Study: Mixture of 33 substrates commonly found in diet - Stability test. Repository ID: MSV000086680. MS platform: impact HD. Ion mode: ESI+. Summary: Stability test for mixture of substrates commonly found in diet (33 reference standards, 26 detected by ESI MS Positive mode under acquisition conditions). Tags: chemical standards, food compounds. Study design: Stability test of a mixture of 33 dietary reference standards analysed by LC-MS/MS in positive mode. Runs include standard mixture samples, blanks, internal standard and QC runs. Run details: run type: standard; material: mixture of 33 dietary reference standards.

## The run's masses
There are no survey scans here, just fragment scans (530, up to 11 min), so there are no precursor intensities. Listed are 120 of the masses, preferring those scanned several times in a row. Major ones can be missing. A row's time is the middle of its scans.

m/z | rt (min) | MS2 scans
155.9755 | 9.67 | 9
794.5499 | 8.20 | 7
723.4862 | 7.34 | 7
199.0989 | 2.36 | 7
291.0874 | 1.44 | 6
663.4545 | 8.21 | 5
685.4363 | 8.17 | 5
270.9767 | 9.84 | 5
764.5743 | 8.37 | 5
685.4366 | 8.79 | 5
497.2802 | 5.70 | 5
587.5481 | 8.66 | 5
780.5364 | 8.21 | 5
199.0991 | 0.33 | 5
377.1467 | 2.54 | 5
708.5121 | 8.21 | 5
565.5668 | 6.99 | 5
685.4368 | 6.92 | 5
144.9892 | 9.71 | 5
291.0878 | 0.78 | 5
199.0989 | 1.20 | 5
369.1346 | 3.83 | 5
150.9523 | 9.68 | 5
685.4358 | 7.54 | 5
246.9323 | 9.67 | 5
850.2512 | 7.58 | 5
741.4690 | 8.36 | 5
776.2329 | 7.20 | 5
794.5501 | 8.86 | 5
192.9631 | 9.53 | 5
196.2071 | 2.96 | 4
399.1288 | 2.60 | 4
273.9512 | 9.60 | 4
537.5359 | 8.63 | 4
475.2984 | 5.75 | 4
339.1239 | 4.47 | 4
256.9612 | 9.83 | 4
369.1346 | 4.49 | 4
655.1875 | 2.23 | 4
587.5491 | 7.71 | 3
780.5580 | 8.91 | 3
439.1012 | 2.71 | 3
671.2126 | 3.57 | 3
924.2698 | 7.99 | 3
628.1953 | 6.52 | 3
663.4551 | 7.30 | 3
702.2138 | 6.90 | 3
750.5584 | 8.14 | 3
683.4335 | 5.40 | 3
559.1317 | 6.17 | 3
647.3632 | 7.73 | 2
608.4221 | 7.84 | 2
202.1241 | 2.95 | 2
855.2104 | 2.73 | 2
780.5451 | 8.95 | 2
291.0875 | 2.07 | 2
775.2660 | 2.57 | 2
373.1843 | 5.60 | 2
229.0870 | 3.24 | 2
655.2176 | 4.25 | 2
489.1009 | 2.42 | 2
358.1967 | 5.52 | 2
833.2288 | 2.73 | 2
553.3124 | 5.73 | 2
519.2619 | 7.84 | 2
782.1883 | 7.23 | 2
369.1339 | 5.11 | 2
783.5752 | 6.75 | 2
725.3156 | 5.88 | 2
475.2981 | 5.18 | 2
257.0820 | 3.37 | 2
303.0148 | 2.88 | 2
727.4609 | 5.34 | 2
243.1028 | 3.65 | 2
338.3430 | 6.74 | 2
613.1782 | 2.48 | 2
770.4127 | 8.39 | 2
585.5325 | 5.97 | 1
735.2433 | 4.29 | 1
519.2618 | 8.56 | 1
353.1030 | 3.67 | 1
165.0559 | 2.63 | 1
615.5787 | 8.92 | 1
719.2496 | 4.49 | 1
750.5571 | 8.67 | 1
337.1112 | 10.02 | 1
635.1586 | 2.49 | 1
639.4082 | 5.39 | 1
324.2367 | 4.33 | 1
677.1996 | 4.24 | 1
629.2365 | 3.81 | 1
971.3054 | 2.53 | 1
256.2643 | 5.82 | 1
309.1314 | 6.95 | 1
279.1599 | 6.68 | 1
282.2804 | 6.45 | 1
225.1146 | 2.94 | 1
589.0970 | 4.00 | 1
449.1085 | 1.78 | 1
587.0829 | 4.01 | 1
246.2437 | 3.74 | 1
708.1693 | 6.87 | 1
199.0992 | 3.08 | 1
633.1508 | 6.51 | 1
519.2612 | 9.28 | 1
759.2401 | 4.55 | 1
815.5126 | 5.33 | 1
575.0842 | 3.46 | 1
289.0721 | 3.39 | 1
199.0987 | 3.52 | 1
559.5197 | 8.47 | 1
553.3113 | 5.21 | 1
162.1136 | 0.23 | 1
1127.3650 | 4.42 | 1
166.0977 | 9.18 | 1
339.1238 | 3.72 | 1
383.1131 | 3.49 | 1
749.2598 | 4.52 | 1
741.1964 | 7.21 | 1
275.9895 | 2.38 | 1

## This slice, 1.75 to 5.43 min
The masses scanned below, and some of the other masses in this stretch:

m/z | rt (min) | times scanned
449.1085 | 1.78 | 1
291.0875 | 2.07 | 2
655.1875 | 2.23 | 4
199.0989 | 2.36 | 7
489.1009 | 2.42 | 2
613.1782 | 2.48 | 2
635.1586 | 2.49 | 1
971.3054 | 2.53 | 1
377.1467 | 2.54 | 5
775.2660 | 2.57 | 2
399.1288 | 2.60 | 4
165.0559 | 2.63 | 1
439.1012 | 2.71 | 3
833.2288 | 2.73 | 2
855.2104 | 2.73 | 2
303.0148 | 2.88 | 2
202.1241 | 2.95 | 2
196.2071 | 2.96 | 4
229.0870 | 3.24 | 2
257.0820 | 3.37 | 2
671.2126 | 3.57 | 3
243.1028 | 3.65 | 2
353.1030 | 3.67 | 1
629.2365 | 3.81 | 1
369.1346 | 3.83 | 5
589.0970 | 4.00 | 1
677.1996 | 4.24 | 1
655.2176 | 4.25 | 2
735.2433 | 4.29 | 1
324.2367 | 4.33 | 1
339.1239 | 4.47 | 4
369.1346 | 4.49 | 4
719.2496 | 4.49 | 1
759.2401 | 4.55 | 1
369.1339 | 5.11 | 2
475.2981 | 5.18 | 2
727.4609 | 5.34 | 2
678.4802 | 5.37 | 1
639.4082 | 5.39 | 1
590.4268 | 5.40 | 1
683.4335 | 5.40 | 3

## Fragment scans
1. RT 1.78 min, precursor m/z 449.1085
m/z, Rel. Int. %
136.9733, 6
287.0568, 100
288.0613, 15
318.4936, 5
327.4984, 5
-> Composition C21H21O11+; not identified further. (p = 0.98).
Peaks:
- 287.0568 C15H11O6+

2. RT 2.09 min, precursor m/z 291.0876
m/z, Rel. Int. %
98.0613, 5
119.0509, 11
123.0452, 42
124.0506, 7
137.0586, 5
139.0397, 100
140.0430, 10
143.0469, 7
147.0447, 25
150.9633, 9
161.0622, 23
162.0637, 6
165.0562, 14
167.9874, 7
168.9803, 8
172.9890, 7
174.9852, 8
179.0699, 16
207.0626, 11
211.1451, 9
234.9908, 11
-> Small ions: 123.0452 C7H7O2+, 98.0613 C5H8NO+. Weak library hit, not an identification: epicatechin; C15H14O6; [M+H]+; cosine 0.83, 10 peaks.

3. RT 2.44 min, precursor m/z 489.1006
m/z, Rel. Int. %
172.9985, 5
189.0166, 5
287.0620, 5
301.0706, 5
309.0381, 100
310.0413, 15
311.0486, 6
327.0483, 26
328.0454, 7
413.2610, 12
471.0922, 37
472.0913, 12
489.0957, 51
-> Neutral losses: H2O to 471.0922, C6H10O5 to 327.0483, C6H12O6 to 309.0381. Ranked ion formulas (unconfirmed): C18H21N2O14+, score 0.49; C14H27NaO15P+, score 0.09.

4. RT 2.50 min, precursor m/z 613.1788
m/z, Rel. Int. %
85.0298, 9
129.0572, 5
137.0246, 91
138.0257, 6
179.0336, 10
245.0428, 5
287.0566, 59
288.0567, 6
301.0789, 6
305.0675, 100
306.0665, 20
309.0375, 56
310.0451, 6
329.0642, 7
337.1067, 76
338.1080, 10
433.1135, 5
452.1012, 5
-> C27H33O16+; most likely C27H32O16 as [M+H]+. No structure assigned. (p = 0.78).
Peaks:
- 433.1135 C21H21O10+
- 305.0675 C15H13O7+
- 301.0789 C9H17O11+
- 287.0566 C15H11O6+
- 137.0246 C7H5O3+
- 85.0298 C4H5O2+

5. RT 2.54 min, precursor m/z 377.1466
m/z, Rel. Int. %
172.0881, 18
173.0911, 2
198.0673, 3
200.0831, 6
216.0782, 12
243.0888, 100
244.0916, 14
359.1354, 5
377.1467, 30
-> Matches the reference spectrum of Riboflavin. Formula C17H20N4O6, ion [M+H]+, structure Cc1cc2nc3c(=O)[nH]c(=O)nc-3n(CC(O)C(O)C(O)CO)c2cc1C. Compound class: Pteridines and derivatives.
Peaks:
- 377.1467 C17H21N4O6+ precursor
- 359.1354 C17H19N4O5+ (loss of H2O)
- 200.0831 C11H10N3O+
- 198.0673 C11H8N3O+
- 172.0881 C10H10N3+

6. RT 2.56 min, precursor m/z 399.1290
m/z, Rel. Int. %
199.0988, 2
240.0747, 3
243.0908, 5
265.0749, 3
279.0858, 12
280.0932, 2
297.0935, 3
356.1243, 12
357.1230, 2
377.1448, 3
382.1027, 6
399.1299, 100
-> Elutes with scan 5, and together they fit one molecule, C17H20N4O6, as [M+H]+ there and [M+Na]+ here. [M+Na]+ of C17H20N4O6, probably Riboflavin, Cc1cc2nc3c(=O)[nH]c(=O)nc-3n(CC(O)C(O)C(O)CO)c2cc1C. (p = 0.72). Class: Pteridines and derivatives.
Peaks:
- 399.1299 C17H20N4NaO6+ precursor
- 382.1027 C17H17N3NaO6+ (loss of NH3)
- 357.1230 C17H17N4O5+
- 356.1243 C16H19N3NaO5+ (loss of HNCO)
- 297.0935 C10H16N3NaO6+•
- 265.0749 C14H9N4O2+
- 240.0747 C11H11N3NaO2+
Chance of each structure for C17H20N4O6 [M+Na]+:
- Riboflavin, Cc1cc2nc3c(=O)[nH]c(=O)nc-3n(CC(O)C(O)C(O)CO)c2cc1C 0.72
- Cc1cc2nc(-c3nnco3)c(=O)n(CC(O)C(O)C(O)CO)c2cc1C 0.07
- Cc1cc(CC(O)C(O)C(O)CO)c2nc3[nH]c(=O)[nH]c(=O)c3nc2c1C 0.05
- something else 0.16

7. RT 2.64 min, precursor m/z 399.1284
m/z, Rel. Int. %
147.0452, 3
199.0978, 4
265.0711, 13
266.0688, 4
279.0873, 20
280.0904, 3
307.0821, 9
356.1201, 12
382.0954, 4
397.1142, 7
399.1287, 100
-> Comes out with scan 5, and together they fit one molecule, C17H20N4O6, as [M+H]+ there and [M+Na]+ here. Likely Riboflavin, Cc1cc2nc3c(=O)[nH]c(=O)nc-3n(CC(O)C(O)C(O)CO)c2cc1C or a close isomer (C17H20N4O6, [M+Na]+). (p = 0.88). Class: Pteridines and derivatives.
Peaks:
- 399.1287 C17H20N4NaO6+ precursor
- 307.0821 C14H12N4NaO3+ (loss of C3H8O3)
- 266.0688 C12H12NO6+
- 147.0452 C9H7O2+
Chance of each structure for C17H20N4O6 [M+Na]+:
- Riboflavin, Cc1cc2nc3c(=O)[nH]c(=O)nc-3n(CC(O)C(O)C(O)CO)c2cc1C 0.45
- Cc1cc(CC(O)C(O)C(O)CO)c2nc3[nH]c(=O)[nH]c(=O)c3nc2c1C 0.13
- Cc1cc2nc(-c3nnco3)c(=O)n(CC(O)C(O)C(O)CO)c2cc1C 0.12
- Cc1ccc2c(nc3c(=O)[nH]c(=O)nc-3n2CC(O)C(O)C(O)CO)c1C 0.04
- something else 0.26

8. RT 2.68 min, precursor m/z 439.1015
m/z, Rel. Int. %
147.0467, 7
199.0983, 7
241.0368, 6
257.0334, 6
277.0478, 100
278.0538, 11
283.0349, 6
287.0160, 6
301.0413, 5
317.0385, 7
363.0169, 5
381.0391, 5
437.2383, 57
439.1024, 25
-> C21H20NaO9+; most likely C21H20O9 as [M+Na]+. No structure assigned. (p = 0.85).
Peaks:
- 439.1024 C21H20NaO9+ precursor
- 277.0478 C15H10NaO4+
- 241.0368 C10H9O7+
- 199.0983 C10H15O4+
Chance of each structure for C21H20O9 [M+Na]+:
- Daidzin, O=c1c(-c2ccc(O)cc2)coc2cc(OC3OC(CO)C(O)C(O)C3O)ccc12 0.10
- Cc1cc(O)c2c(c1)C(=O)c1cccc(OC3OC(CO)C(O)C(O)C3O)c1C2=O 0.04
- O=c1cc(-c2ccccc2)oc2cc(OC3OC(CO)C(O)C(O)C3O)cc(O)c12 0.04
- something else 0.82

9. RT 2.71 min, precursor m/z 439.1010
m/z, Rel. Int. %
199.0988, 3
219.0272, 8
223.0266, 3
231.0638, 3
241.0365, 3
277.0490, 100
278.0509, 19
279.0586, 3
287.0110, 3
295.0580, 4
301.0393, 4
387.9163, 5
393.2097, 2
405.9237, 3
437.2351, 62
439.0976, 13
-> C21H20NaO9+; most likely C21H20O9 as [M+Na]+. No structure assigned. (p = 0.87).
Peaks:
- 277.0490 C15H10NaO4+
- 219.0272 C9H8NaO5+
Chance of each structure for C21H20O9 [M+Na]+:
- Daidzin, O=c1c(-c2ccc(O)cc2)coc2cc(OC3OC(CO)C(O)C(O)C3O)ccc12 0.10
- Cc1cc(O)c2c(c1)C(=O)c1cccc(OC3OC(CO)C(O)C(O)C3O)c1C2=O 0.04
- O=c1cc(-c2ccccc2)oc2cc(OC3OC(CO)C(O)C(O)C3O)cc(O)c12 0.04
- something else 0.82

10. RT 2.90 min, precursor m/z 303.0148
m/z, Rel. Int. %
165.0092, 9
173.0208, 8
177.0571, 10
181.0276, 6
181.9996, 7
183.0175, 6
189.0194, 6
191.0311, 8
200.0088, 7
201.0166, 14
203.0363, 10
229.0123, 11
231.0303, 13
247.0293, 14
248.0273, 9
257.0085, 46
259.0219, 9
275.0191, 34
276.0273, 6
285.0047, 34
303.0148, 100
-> Neutral losses: H2O to 285.0047, CO to 275.0191, CH2O2 to 257.0085. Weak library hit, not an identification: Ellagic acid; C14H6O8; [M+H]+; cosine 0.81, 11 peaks.

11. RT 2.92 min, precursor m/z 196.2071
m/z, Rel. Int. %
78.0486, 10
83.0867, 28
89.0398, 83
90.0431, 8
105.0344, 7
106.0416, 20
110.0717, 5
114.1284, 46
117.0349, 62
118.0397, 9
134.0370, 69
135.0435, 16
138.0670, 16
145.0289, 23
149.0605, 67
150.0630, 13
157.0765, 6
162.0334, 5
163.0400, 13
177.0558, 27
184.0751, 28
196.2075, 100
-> Small ions: 114.1284 C7H16N+, 83.0867 C6H11+.

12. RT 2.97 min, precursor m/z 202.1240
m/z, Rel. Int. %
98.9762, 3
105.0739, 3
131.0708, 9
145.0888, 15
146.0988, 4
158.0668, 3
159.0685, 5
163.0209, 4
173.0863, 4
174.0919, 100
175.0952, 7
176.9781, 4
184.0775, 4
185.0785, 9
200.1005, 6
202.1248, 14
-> Ion formula probably C13H16NO+. The call may need more than this one scan. (p = 0.81).
Peaks:
- 202.1248 C13H16NO+ precursor
- 174.0919 C11H12NO+ (loss of C2H4)
- 145.0888 C10H11N+•
Chance of each structure for C13H15NO [M+H]+:
- 6-ethoxy-2,4-dimethylquinoline, CCOc1ccc2nc(C)cc(C)c2c1 0.47
- something else 0.53

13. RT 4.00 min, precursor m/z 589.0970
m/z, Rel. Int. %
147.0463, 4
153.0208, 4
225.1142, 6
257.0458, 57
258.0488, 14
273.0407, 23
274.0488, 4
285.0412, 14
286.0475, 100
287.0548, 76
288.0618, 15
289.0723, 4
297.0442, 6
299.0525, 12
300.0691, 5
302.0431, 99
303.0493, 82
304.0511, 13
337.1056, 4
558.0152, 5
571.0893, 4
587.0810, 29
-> Ranked ion formulas (unconfirmed): C28H22NaO13+, score 0.31.

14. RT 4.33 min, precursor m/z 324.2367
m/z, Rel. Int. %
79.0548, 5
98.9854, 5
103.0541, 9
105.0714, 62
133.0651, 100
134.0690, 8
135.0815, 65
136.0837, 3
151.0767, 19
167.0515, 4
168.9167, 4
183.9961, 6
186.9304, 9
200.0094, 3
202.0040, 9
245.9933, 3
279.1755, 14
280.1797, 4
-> Small ions: 105.0714 C8H9+. Ranked ion formulas (unconfirmed): C19H34NOS+, score 0.41.

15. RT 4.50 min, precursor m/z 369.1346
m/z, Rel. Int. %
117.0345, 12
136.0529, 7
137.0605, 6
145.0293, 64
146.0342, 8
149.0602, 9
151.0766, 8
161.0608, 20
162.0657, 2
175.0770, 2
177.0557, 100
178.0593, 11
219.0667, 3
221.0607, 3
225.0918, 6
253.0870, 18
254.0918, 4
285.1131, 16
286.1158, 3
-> Neutral formula C21H20O6 ([M+H]+); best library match curcumin, SMILES c1cc(O)c(OC)cc1C=CC(=O)CC(=O)C=Cc1ccc(O)c(OC)c1. Alternative with the same formula: COc1cc(C=CC(=O)C=C(O)C=Cc2ccc(O)c(OC)c2)ccc1O. (Phenylpropanoids and polyketides > Diarylheptanoids).
Peaks:
- 285.1131 C17H17O4+ (loss of C4H4O2)
- 253.0870 C16H13O3+
- 225.0918 C15H13O2+
- 221.0607 C15H9O2+
- 219.0667 C12H11O4+
- 177.0557 C10H9O3+
- 175.0770 C11H11O2+
- 161.0608 C10H9O2+
- 151.0766 C9H11O2+
- 149.0602 C9H9O2+
- 145.0293 C9H5O2+
- 137.0605 C8H9O2+
- 117.0345 C8H5O+

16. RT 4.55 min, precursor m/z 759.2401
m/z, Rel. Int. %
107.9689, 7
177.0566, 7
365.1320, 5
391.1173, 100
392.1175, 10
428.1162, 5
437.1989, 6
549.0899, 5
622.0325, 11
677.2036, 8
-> Comes out with scan 15, and together they fit one molecule, C21H20O6, as [M+H]+ there and [2M+Na]+ here. Tentatively curcumin, COc1cc(C=CC(=O)CC(=O)C=Cc2ccc(O)c(OC)c2)ccc1O (C21H20O6, [2M+Na]+). This ion alone may not settle the call. (p = 0.64).
Peaks:
- 392.1175 C28H17NaO+•
- 391.1173 C21H20NaO6+
- 177.0566 C10H9O3+

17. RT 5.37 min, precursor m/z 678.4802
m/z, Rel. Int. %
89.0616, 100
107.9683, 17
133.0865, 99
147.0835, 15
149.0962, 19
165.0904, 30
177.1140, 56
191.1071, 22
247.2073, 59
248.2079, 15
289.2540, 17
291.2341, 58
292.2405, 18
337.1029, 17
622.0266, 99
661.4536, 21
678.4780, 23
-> C35H68NO11+; most likely C35H64O11 as [M+NH4]+. No structure assigned. (p = 0.92).
Peaks:
- 678.4780 C35H68NO11+ precursor
- 661.4536 C35H65O11+ (loss of NH3)
- 292.2405 C19H32O2+•
- 291.2341 C19H31O2+
- 289.2540 C20H33O+
- 247.2073 C17H27O+
- 191.1071 C12H15O2+
- 177.1140 C8H17O4+
- 149.0962 C10H13O+
- 133.0865 C6H13O3+
Chance of each structure for C35H64O11 [M+NH4]+:
- CCCCCCCCCc1ccc(OCCOCCOCCOCCOCCOCCOCCOCCOCCOCCO)cc1 0.46
- CCCCCCCCCc1ccccc1OCCOCCOCCOCCOCCOCCOCCOCCOCCOCCO 0.11
- something else 0.43

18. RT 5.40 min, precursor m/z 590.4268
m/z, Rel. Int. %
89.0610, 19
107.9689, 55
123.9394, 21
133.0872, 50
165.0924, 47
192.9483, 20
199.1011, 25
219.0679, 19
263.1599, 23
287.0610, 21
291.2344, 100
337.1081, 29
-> Ion formula probably C31H60NO9+. (p = 0.73).
Peaks:
- 291.2344 C19H31O2+
- 219.0679 C12H11O4+
- 199.1011 C13H13NO+•
- 165.0924 C10H13O2+

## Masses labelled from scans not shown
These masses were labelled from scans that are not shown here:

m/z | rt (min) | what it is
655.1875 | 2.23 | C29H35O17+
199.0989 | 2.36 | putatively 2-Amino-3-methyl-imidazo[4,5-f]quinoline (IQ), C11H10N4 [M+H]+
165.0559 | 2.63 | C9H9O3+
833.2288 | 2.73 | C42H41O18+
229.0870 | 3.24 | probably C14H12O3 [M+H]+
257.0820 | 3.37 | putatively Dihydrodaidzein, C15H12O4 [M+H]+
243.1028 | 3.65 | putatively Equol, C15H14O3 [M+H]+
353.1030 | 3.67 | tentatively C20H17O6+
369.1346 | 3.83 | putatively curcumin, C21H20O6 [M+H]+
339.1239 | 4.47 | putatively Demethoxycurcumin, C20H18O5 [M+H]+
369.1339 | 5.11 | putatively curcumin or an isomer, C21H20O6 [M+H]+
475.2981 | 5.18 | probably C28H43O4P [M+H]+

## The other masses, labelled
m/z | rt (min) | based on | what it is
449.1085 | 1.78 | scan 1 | C21H21O11+
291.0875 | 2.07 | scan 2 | unassigned
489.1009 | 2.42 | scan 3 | unassigned
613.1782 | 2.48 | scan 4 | probably C27H32O16 [M+H]+
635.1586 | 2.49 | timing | probably [M+Na]+ of the molecule that gives 613.1782 (C27H32O16)
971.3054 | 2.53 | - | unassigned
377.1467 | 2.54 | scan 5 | putatively Riboflavin, C17H20N4O6 [M+H]+
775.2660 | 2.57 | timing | probably [2M+Na]+ of the molecule that gives 377.1467 (putatively Riboflavin)
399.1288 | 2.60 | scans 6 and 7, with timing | probably [M+Na]+ of the molecule that gives 377.1467 (putatively Riboflavin)
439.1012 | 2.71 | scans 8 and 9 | probably C21H20O9 [M+Na]+
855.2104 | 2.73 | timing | probably [2M+Na]+ of the molecule that gives 439.1012 (C21H20O9)
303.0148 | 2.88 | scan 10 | unassigned
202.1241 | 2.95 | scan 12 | tentatively C13H16NO+
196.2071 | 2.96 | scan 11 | unassigned
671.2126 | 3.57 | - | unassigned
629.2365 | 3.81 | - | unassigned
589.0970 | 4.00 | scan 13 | unassigned
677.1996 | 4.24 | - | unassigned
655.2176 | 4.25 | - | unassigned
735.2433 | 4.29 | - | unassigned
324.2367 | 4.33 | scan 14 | unassigned
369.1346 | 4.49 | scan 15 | putatively curcumin or an isomer, C21H20O6 [M+H]+
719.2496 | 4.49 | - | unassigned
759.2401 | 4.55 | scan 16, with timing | probably [2M+Na]+ of the molecule that gives 369.1346 (putatively curcumin or an isomer)
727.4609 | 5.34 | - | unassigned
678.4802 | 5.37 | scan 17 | probably C35H64O11 [M+NH4]+
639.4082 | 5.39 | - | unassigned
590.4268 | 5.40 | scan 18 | tentatively C31H60NO9+
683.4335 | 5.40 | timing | probably [M+Na]+ of the molecule that gives 678.4802 (C35H64O11)

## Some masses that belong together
- At 2.48 min, 2 masses probably come from one molecule, C27H32O16: 613.1782 [M+H]+ and 635.1586 [M+Na]+.
- At 2.54 min, 3 masses probably come from one molecule, putatively Riboflavin (C17H20N4O6): 377.1467 [M+H]+, 399.1288 [M+Na]+ and 775.2660 [2M+Na]+.
- At 2.71 min, 2 masses probably come from one molecule, C21H20O9: 439.1012 [M+Na]+ and 855.2104 [2M+Na]+.
- At 4.49 min, 2 masses probably come from one molecule, putatively curcumin or an isomer (C21H20O6): 369.1346 [M+H]+ and 759.2401 [2M+Na]+.
- At 5.37 min, 2 masses probably come from one molecule, C35H64O11: 678.4802 [M+NH4]+ and 683.4335 [M+Na]+.